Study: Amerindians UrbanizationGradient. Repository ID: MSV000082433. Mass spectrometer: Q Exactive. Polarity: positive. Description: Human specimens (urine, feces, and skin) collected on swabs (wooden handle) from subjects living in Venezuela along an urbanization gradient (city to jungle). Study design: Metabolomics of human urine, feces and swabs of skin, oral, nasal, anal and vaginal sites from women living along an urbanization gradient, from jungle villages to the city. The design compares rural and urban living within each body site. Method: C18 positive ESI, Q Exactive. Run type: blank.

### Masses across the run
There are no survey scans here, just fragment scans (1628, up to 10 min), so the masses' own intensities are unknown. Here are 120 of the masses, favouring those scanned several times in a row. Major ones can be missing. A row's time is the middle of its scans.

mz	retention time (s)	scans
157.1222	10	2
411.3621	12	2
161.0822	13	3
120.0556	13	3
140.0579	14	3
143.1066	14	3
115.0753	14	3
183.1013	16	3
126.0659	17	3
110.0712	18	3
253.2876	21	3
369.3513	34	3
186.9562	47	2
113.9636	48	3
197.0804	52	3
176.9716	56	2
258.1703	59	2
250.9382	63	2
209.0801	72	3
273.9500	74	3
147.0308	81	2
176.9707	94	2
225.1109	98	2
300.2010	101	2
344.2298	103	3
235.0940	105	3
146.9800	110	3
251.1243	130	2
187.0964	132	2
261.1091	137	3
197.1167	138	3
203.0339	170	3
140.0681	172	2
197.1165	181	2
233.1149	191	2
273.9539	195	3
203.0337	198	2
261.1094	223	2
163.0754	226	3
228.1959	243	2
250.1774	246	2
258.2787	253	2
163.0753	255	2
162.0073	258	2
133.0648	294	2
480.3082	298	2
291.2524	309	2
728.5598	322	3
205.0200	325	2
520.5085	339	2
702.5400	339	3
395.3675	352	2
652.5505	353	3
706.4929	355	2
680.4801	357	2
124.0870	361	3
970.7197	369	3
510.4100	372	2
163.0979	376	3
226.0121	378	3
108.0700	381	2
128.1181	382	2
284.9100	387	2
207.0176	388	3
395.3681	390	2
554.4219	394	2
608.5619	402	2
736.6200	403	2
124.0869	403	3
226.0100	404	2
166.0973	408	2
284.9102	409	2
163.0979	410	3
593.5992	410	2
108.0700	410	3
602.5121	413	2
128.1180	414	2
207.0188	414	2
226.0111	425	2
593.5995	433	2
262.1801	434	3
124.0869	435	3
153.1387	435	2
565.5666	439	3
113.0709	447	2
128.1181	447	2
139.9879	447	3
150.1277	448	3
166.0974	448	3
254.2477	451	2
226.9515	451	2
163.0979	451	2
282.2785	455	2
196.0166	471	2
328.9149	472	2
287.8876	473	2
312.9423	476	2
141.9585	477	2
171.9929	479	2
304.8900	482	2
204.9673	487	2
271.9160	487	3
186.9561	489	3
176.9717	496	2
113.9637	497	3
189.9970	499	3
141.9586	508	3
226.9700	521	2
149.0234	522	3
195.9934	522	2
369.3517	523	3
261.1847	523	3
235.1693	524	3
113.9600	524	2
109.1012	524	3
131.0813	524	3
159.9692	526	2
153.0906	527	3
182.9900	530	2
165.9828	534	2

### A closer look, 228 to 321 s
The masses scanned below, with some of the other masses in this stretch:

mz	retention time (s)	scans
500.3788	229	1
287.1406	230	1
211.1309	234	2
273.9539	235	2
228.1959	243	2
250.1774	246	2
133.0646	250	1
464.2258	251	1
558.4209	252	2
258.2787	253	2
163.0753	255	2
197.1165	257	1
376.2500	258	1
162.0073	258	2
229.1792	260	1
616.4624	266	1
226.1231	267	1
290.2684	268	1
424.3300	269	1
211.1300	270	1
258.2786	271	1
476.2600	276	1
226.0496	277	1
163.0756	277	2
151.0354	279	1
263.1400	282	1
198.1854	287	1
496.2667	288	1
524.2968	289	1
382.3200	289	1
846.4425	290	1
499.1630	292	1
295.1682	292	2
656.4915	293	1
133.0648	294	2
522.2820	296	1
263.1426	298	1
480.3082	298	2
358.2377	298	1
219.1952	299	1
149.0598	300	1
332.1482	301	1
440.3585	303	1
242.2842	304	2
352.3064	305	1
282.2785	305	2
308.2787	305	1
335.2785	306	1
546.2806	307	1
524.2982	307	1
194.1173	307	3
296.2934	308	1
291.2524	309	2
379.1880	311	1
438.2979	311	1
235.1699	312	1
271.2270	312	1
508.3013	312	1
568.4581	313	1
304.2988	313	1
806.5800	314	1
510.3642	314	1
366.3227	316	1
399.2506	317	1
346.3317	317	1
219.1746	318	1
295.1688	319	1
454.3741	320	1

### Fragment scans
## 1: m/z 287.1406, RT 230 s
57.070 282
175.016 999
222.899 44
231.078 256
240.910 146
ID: Likely formula C14H23O4P ([M+H]+, ion C14H24O4P+). (p = 0.98).
Peak assignments: 57.070 C4H9+; 175.016 C6H8O4P+; 231.078 C10H16O4P+ loss of C4H8

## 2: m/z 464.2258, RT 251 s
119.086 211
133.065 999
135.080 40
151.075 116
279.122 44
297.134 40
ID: Likely formula C24H30O8 ([M+NH4]+, ion C24H34NO8+). (p = 0.93).
Peak assignments: 119.086 C9H11+; 133.065 C9H9O+; 135.080 C9H11O+; 151.075 C9H11O2+; 279.122 C15H19O5+; 297.134 C15H21O6+

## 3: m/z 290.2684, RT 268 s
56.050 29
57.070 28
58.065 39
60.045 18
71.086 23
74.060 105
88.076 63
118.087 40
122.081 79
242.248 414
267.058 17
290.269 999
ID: Likely formula C16H35NO3 ([M+H]+, ion C16H36NO3+). (p = 0.89). Likely class: Organonitrogen compounds.
Peak assignments: 56.050 C3H6N+; 57.070 C4H9+; 58.065 C3H8N+; 60.045 C2H6NO+; 71.086 C5H11+; 74.060 C3H8NO+; 88.076 C4H10NO+; 118.087 C5H12NO2+; 122.081 C4H12NO3+; 242.248 C15H32NO+ loss of CH4O2; 290.269 C16H36NO3+ precursor
Possible structures for C16H35NO3 [M+H]+ (probability): 0.49 N,N-bis(2-hydroxyethyl)dodecan-1-amine oxide, CCCCCCCCCCCC[N+]([O-])(CCO)CCO; 0.51 something else

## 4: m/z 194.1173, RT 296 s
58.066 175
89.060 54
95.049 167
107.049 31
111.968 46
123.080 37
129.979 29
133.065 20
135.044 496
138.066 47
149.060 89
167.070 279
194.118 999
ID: Ion formula C11H16NO2+; adduct and structure open. (p = 0.97).
Peak assignments: 58.066 C3H8N+; 95.049 C6H7O+ loss of C5H9NO; 107.049 C7H7O+ loss of C4H9NO; 123.080 C8H11O+ loss of C3H5NO; 133.065 C9H9O+ loss of C2H7NO; 135.044 C8H7O2+ loss of C3H9N; 149.060 C9H9O2+ loss of C2H7N; 194.118 C11H16NO2+ precursor

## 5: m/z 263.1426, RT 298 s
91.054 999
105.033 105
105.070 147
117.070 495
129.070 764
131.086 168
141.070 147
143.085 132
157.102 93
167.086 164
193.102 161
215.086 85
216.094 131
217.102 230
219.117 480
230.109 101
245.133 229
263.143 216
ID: Ion formula C19H19O+; adduct and structure open. (p = 1.00).
Peak assignments: 91.054 C7H7+; 105.033 C7H5O+; 105.070 C8H9+; 117.070 C9H9+; 129.070 C10H9+; 131.086 C10H11+; 141.070 C11H9+; 143.085 C11H11+; 157.102 C12H13+; 167.086 C13H11+ loss of C6H8O; 193.102 C15H13+ loss of C4H6O; 215.086 C17H11+; 216.094 C17H12+•; 217.102 C17H13+ loss of C2H6O; 219.117 C17H15+ loss of C2H4O; 230.109 C18H14+•; 245.133 C19H17+ loss of H2O; 263.143 C19H19O+ precursor

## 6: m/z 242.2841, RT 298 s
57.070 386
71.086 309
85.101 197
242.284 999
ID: Ion formula C16H36N+; adduct and structure open. (p = 1.00).
Peak assignments: 57.070 C4H9+; 71.086 C5H11+; 85.101 C6H13+; 242.284 C16H36N+ precursor

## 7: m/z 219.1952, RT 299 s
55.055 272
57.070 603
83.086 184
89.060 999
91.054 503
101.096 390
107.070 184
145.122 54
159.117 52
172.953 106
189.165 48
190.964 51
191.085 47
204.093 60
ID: Likely formula C12H26O3 ([M+H]+, ion C12H27O3+). (p = 0.99).
Peak assignments: 55.055 C4H7+; 57.070 C4H9+; 83.086 C6H11+; 101.096 C6H13O+; 107.070 C4H11O3+; 145.122 C8H17O2+ loss of C4H10O
Possible structures for C12H26O3 [M+H]+ (probability): 0.38 1-[2-(2-butoxyethoxy)ethoxy]butane, CCCCOCCOCCOCCCC; 0.62 something else

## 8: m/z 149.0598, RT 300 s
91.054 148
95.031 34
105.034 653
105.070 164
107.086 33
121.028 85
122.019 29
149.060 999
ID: Likely formula C9H8O2 ([M+H]+, ion C9H9O2+). (p = 0.95).
Peak assignments: 91.054 C7H7+ loss of C2H2O2; 105.034 C7H5O+ loss of C2H4O; 105.070 C8H9+ loss of CO2; 121.028 C7H5O2+ loss of C2H4; 149.060 C9H9O2+ precursor
Possible structures for C9H8O2 [M+H]+ (probability): 0.36 Vinyl benzoate, C=COC(=O)c1ccccc1; 0.07 3-cyclohexa-2,4-dien-1-ylidene-2-oxopropanal, O=CC(=O)C=C1C=CC=CC1; 0.57 something else

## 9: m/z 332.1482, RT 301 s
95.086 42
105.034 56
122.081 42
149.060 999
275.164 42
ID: [M+NH4]+ of C18H18O5, probably Diethylene glycol dibenzoate, O=C(OCCOCCOC(=O)c1ccccc1)c1ccccc1. (p = 0.89).
Peak assignments: 95.086 C7H11+; 105.034 C7H5O+ benzoyl; 149.060 C9H9O2+ (*CCOC(=O)c1ccccc1)
Possible structures for C18H18O5 [M+NH4]+ (probability): 0.89 Diethylene glycol dibenzoate, O=C(OCCOCCOC(=O)c1ccccc1)c1ccccc1; 0.11 something else

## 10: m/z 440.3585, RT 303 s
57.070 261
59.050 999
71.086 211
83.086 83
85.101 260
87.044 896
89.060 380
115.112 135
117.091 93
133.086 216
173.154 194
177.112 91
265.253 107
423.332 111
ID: Likely formula C22H46O7 ([M+NH4]+, ion C22H50NO7+). (p = 0.98). Likely class: Organooxygen compounds.
Peak assignments: 57.070 C4H9+; 59.050 C3H7O+; 71.086 C5H11+; 83.086 C6H11+; 85.101 C6H13+; 87.044 C4H7O2+; 89.060 C4H9O2+; 115.112 C7H15O+; 117.091 C6H13O2+; 133.086 C6H13O3+; 173.154 C10H21O2+; 177.112 C8H17O4+; 423.332 C22H47O7+ loss of NH3
Possible structures for C22H46O7 [M+NH4]+ (probability): 0.44 CCCCCCCCCCOCCOCCOCCOCCOCCOCCO; 0.07 CC(C)CCCCCCCOCCOCCOCCOCCOCCOCCO; 0.49 something else

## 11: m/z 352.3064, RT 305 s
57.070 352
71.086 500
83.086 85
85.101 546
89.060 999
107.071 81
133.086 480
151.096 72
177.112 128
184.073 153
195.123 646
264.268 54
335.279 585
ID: Likely formula C18H38O5 ([M+NH4]+, ion C18H42NO5+). (p = 0.96).
Peak assignments: 57.070 C4H9+; 71.086 C5H11+; 83.086 C6H11+; 85.101 C6H13+; 107.071 C4H11O3+; 151.096 C6H15O4+; 195.123 C8H19O5+; 335.279 C18H39O5+ loss of NH3
Possible structures for C18H38O5 [M+NH4]+ (probability): 0.37 2-[2-[2-(2-decoxyethoxy)ethoxy]ethoxy]ethanol, CCCCCCCCCCOCCOCCOCCOCCO; 0.05 2-[2-[2-[2-(8-methylnonoxy)ethoxy]ethoxy]ethoxy]ethanol, CC(C)CCCCCCCOCCOCCOCCOCCO; 0.58 something else

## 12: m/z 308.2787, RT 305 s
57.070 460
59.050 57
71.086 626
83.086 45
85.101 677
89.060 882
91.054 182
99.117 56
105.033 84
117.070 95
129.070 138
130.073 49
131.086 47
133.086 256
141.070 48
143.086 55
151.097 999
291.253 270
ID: Likely formula C16H34O4 ([M+NH4]+, ion C16H38NO4+). (p = 0.94).
Peak assignments: 57.070 C4H9+; 59.050 C3H7O+; 71.086 C5H11+; 83.086 C6H11+; 85.101 C6H13+; 91.054 C7H7+; 99.117 C7H15+; 151.097 C6H15O4+; 291.253 C16H35O4+ loss of NH3
Possible structures for C16H34O4 [M+NH4]+ (probability): 0.49 2-[2-(2-decoxyethoxy)ethoxy]ethanol, CCCCCCCCCCOCCOCCOCCO; 0.14 2-[2-[2-(8-methylnonoxy)ethoxy]ethoxy]ethanol, CC(C)CCCCCCCOCCOCCOCCO; 0.06 2-[2-[2-(3-methylnonoxy)ethoxy]ethoxy]ethanol, CCCCCCC(C)CCOCCOCCOCCO; 0.04 2-[2-[2-(7-methylnonoxy)ethoxy]ethoxy]ethanol, CCC(C)CCCCCCOCCOCCOCCO; 0.27 something else

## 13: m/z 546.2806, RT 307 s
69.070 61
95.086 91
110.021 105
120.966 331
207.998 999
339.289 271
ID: Probably LPS 18:1, C24H46NO9P, as [M+Na]+. (p = 0.90).
Peak assignments: 69.070 C5H9+; 95.086 C7H11+; 110.021 C3H5NNaO2+; 207.998 C3H8NNaO6P+; 339.289 C21H39O3+

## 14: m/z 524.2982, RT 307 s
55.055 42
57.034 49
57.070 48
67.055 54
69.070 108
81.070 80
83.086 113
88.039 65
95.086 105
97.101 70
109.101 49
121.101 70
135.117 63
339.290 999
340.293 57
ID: Appears at about the same time as scan 13, and together they fit one molecule, C24H46NO9P, as [M+Na]+ there and [M+H]+ here. The ion is then C24H47NO9P+.
Peak assignments: 55.055 C4H7+; 57.034 C3H5O+; 57.070 C4H9+; 67.055 C5H7+; 69.070 C5H9+; 81.070 C6H9+; 83.086 C6H11+; 88.039 C3H6NO2+; 95.086 C7H11+; 97.101 C7H13+; 109.101 C8H13+; 121.101 C9H13+; 135.117 C10H15+; 339.290 C21H39O3+

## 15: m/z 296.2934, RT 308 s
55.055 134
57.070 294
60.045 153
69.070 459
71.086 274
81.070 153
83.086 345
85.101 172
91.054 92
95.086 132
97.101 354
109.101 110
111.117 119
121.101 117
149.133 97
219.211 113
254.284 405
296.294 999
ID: Ion formula C19H38NO+; adduct and structure open. (p = 0.98).
Peak assignments: 55.055 C4H7+; 57.070 C4H9+; 60.045 C2H6NO+; 69.070 C5H9+; 71.086 C5H11+; 81.070 C6H9+; 83.086 C6H11+; 85.101 C6H13+; 91.054 C7H7+; 95.086 C7H11+; 97.101 C7H13+; 109.101 C8H13+; 111.117 C8H15+; 121.101 C9H13+; 149.133 C11H17+; 219.211 C16H27+; 254.284 C17H36N+ loss of C2H2O; 296.294 C19H38NO+ precursor

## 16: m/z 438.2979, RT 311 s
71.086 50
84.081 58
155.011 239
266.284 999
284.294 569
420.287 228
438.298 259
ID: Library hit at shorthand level: LPE O-16:1 | C21H44NO6P | [M+H]+.
Peak assignments: 84.081 C5H10N+; 155.011 C3H8O5P+; 266.284 C18H36N+; 284.294 C18H38NO+; 420.287 C21H43NO5P+ loss of H2O; 438.298 C21H45NO6P+ precursor

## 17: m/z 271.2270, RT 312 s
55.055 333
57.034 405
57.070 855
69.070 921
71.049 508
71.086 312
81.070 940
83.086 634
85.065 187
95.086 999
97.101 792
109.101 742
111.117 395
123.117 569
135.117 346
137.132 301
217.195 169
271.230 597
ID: Ion formula C16H31O3+; adduct and structure open. (p = 0.99).
Peak assignments: 55.055 C4H7+; 57.034 C3H5O+; 57.070 C4H9+; 69.070 C5H9+; 71.049 C4H7O+; 71.086 C5H11+; 81.070 C6H9+; 83.086 C6H11+; 85.065 C5H9O+; 95.086 C7H11+; 97.101 C7H13+; 109.101 C8H13+; 111.117 C8H15+; 123.117 C9H15+; 135.117 C10H15+; 137.132 C10H17+; 217.195 C16H25+ loss of 3 H2O

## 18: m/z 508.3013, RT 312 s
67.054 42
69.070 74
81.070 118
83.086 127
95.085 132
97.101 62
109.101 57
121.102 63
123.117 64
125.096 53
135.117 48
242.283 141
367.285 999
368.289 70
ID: Likely formula C24H46NO8P ([M+H]+, ion C24H47NO8P+). (p = 0.96).
Peak assignments: 67.054 C5H7+; 69.070 C5H9+; 81.070 C6H9+; 83.086 C6H11+; 95.085 C7H11+; 97.101 C7H13+; 109.101 C8H13+; 121.102 C9H13+; 123.117 C9H15+; 125.096 C8H13O+; 135.117 C10H15+; 242.283 C16H36N+; 367.285 C22H39O4+
Possible structures for C24H46NO8P [M+H]+ (probability): 0.07 CCCCCCCCC=CCCCCCCCC(=O)OCC(COP(=O)(O)OCCN)OC=O (in silico); 0.04 CCCCCCCCC=CCCCCCCCC(=O)OC(COC=O)COP(=O)(O)OCCN (in silico); 0.89 something else

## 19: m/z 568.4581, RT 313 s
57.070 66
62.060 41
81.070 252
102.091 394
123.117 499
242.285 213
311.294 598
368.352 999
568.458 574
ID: Likely formula C33H61NO6 ([M+H]+, ion C33H62NO6+). (p = 0.96).
Peak assignments: 57.070 C4H9+; 62.060 C2H8NO+; 81.070 C6H9+; 102.091 C5H12NO+; 123.117 C9H15+; 242.285 C16H36N+; 311.294 C20H39O2+; 368.352 C23H46NO2+; 568.458 C33H62NO6+ precursor
Possible structures for C33H61NO6 [M+H]+ (probability): 0.22 CCCCCCCCCCCCCCCCCC(=O)OCCN1C(C)(C)CC(OC(=O)CCC(=O)O)CC1(C)C (in silico); 0.78 something else

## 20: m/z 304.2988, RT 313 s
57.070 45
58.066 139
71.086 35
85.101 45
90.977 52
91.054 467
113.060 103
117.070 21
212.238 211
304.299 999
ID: Benzododecinium, CCCCCCCCCCCC[N+](C)(C)Cc1ccccc1 or a close isomer (C21H38N, [M]+). (p = 0.93).
Peak assignments: 57.070 C4H9+; 58.066 C3H8N+; 71.086 C5H11+; 85.101 C6H13+; 91.054 C7H7+; 117.070 C9H9+; 212.238 C14H30N+ loss of C7H8; 304.299 C21H38N+ precursor

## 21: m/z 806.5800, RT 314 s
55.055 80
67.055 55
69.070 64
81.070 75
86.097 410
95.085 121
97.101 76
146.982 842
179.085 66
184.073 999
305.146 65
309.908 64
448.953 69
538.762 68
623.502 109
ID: Fragments with one fitting formula: 97.101 C7H13+, 95.085 C7H11+, 86.097 C5H12N+, 81.070 C6H9+, 69.070 C5H9+, 67.055 C5H7+, 55.055 C4H7+. No formula scored well. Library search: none.

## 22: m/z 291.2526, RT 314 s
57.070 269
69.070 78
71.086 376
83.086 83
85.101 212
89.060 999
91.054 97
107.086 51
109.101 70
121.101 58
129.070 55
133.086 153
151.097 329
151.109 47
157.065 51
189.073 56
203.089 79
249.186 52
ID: Appears at about the same time as scan 12, and together they fit one molecule, C16H34O4, as [M+NH4]+ there and [M+H]+ here. [M+H]+ of C16H34O4; probably 2-[2-(2-decoxyethoxy)ethoxy]ethanol, CCCCCCCCCCOCCOCCOCCO or a near isomer. (p = 0.70).
Peak assignments: 57.070 C4H9+; 69.070 C5H9+; 71.086 C5H11+; 83.086 C6H11+; 85.101 C6H13+; 91.054 C7H7+; 107.086 C8H11+; 109.101 C8H13+; 121.101 C9H13+; 151.097 C6H15O4+

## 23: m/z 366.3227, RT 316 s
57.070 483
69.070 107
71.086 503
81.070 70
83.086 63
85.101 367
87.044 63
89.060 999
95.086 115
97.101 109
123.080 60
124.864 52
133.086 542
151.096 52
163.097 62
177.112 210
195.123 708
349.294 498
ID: Likely formula C19H40O5 ([M+NH4]+, ion C19H44NO5+). (p = 0.97).
Peak assignments: 57.070 C4H9+; 69.070 C5H9+; 71.086 C5H11+; 81.070 C6H9+; 83.086 C6H11+; 85.101 C6H13+; 87.044 C4H7O2+; 95.086 C7H11+; 97.101 C7H13+; 123.080 C8H11O+; 151.096 C6H15O4+; 163.097 C7H15O4+; 195.123 C8H19O5+; 349.294 C19H41O5+ loss of NH3
Possible structures for C19H40O5 [M+NH4]+ (probability): 0.50 2-[2-[2-(2-undecoxyethoxy)ethoxy]ethoxy]ethanol, CCCCCCCCCCCOCCOCCOCCOCCO; 0.04 2-[2-[2-[2-(9-methyldecoxy)ethoxy]ethoxy]ethoxy]ethanol, CC(C)CCCCCCCCOCCOCCOCCOCCO; 0.46 something else

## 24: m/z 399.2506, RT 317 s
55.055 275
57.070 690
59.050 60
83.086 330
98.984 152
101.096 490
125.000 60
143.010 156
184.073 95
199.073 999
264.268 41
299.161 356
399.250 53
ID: [M+H]+ of C18H39O7P: Tri(butoxyethyl)phosphate, CCCCOCCOP(=O)(OCCOCCCC)OCCOCCCC. (p = 0.97). Likely class: Organic phosphoric acids and derivatives.
Peak assignments: 55.055 C4H7+; 57.070 C4H9+ (*CCCC); 59.050 C3H7O+; 83.086 C6H11+; 98.984 H4O4P+; 101.096 C6H13O+ (*CCOCCCC); 125.000 C2H6O4P+; 143.010 C2H8O5P+; 199.073 C6H16O5P+; 299.161 C12H28O6P+ (*OP(=O)(OCCOCCCC)OCCOCCCC); 399.250 C18H40O7P+ precursor
Possible structures for C18H39O7P [M+H]+ (probability): 0.97 Tri(butoxyethyl)phosphate, CCCCOCCOP(=O)(OCCOCCCC)OCCOCCCC; 0.03 something else

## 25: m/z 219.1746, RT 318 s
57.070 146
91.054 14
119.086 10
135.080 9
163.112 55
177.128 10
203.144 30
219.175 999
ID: Ion formula C15H23O+; adduct and structure open. (p = 1.00).
Peak assignments: 57.070 C4H9+; 91.054 C7H7+; 119.086 C9H11+; 135.080 C9H11O+ loss of C6H12; 163.112 C11H15O+ loss of C4H8; 177.128 C12H17O+ loss of C3H6; 203.144 C14H19O+ loss of CH4; 219.175 C15H23O+ precursor

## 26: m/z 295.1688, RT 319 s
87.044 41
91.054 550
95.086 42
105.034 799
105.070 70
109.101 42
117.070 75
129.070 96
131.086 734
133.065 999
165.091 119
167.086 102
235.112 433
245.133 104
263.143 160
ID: Likely formula C20H22O2 ([M+H]+, ion C20H23O2+). (p = 0.92).
Peak assignments: 87.044 C4H7O2+; 91.054 C7H7+; 95.086 C7H11+; 105.034 C7H5O+; 105.070 C8H9+; 109.101 C8H13+; 117.070 C9H9+; 129.070 C10H9+; 131.086 C10H11+; 133.065 C9H9O+; 165.091 C10H13O2+; 167.086 C13H11+; 235.112 C17H15O+ loss of C3H8O; 245.133 C19H17+; 263.143 C19H19O+ loss of CH4O

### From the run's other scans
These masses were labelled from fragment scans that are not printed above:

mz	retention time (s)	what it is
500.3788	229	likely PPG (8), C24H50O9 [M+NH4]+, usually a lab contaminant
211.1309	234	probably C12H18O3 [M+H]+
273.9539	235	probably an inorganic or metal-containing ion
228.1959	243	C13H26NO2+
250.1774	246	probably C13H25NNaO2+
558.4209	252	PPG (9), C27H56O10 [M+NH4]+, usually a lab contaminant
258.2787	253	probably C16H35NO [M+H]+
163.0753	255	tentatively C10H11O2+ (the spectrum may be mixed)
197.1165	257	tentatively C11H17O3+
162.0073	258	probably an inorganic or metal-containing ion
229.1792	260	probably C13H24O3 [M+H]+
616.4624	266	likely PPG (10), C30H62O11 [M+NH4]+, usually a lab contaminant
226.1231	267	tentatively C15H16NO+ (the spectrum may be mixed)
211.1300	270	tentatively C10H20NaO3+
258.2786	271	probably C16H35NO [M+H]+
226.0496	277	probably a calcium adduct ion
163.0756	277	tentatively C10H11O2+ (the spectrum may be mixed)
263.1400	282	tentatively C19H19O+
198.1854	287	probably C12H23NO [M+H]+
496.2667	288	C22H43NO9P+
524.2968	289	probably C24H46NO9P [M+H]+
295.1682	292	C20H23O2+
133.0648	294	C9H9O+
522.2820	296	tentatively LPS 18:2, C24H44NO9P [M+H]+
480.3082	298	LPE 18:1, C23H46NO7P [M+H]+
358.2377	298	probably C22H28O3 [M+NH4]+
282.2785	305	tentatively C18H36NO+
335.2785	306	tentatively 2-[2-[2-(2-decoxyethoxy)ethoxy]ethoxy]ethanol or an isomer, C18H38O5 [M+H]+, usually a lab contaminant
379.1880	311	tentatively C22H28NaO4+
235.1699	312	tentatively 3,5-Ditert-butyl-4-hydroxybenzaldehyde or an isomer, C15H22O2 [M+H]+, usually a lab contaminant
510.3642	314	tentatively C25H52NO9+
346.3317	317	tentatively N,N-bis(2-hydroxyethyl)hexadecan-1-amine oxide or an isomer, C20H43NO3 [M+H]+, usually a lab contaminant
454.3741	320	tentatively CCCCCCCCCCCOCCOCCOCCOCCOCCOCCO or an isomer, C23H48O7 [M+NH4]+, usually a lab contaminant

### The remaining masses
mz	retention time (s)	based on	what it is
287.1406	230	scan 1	probably C14H23O4P [M+H]+
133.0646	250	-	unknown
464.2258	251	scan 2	probably C24H30O8 [M+NH4]+
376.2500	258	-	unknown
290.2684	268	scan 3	probably C16H35NO3 [M+H]+
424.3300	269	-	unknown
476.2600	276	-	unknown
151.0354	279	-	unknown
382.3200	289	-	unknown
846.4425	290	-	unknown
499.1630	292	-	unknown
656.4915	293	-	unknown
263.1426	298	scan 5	C19H19O+
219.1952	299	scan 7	probably C12H26O3 [M+H]+
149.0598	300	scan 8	probably C9H8O2 [M+H]+
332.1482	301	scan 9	likely Diethylene glycol dibenzoate, C18H18O5 [M+NH4]+, usually a lab contaminant
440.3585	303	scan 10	probably C22H46O7 [M+NH4]+
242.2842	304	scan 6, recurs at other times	C16H36N+ (perhaps background, or a peak's tail)
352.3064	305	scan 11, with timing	probably [M+NH4]+ of the molecule that gives 335.2785 (C18H38O5), usually a lab contaminant
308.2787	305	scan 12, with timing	probably [M+NH4]+ of the molecule that gives 291.2524 (likely 2-[2-(2-decoxyethoxy)ethoxy]ethanol or an isomer), usually a lab contaminant
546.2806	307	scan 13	likely LPS 18:1, C24H46NO9P [M+Na]+
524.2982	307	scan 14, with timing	probably [M+H]+ of the molecule that gives 546.2806 (likely LPS 18:1)
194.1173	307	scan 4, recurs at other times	C11H16NO2+ (perhaps background, or a peak's tail)
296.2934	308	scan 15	C19H38NO+
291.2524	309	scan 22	likely 2-[2-(2-decoxyethoxy)ethoxy]ethanol or an isomer, C16H34O4 [M+H]+, usually a lab contaminant
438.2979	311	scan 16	putatively LPE O-16:1, C21H44NO6P [M+H]+
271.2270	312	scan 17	C16H31O3+
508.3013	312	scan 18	probably C24H46NO8P [M+H]+
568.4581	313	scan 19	probably C33H61NO6 [M+H]+
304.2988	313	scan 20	Benzododecinium or an isomer, C21H38N [M]+, usually a lab contaminant
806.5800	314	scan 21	unknown
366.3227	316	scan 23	probably C19H40O5 [M+NH4]+
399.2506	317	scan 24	Tri(butoxyethyl)phosphate, C18H39O7P [M+H]+, usually a lab contaminant
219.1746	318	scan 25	C15H23O+
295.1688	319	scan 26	probably C20H22O2 [M+H]+

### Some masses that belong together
- At 306 s, 2 masses probably come from one molecule, tentatively 2-[2-[2-(2-decoxyethoxy)ethoxy]ethoxy]ethanol or an isomer (C18H38O5), usually a lab contaminant: 335.2785 [M+H]+ and 352.3064 [M+NH4]+.
- At 307 s, 2 masses probably come from one molecule, likely LPS 18:1 (C24H46NO9P): 546.2806 [M+Na]+ and 524.2982 [M+H]+.
- At 309 s, 2 masses probably come from one molecule, likely 2-[2-(2-decoxyethoxy)ethoxy]ethanol or an isomer (C16H34O4), usually a lab contaminant: 291.2524 [M+H]+ and 308.2787 [M+NH4]+.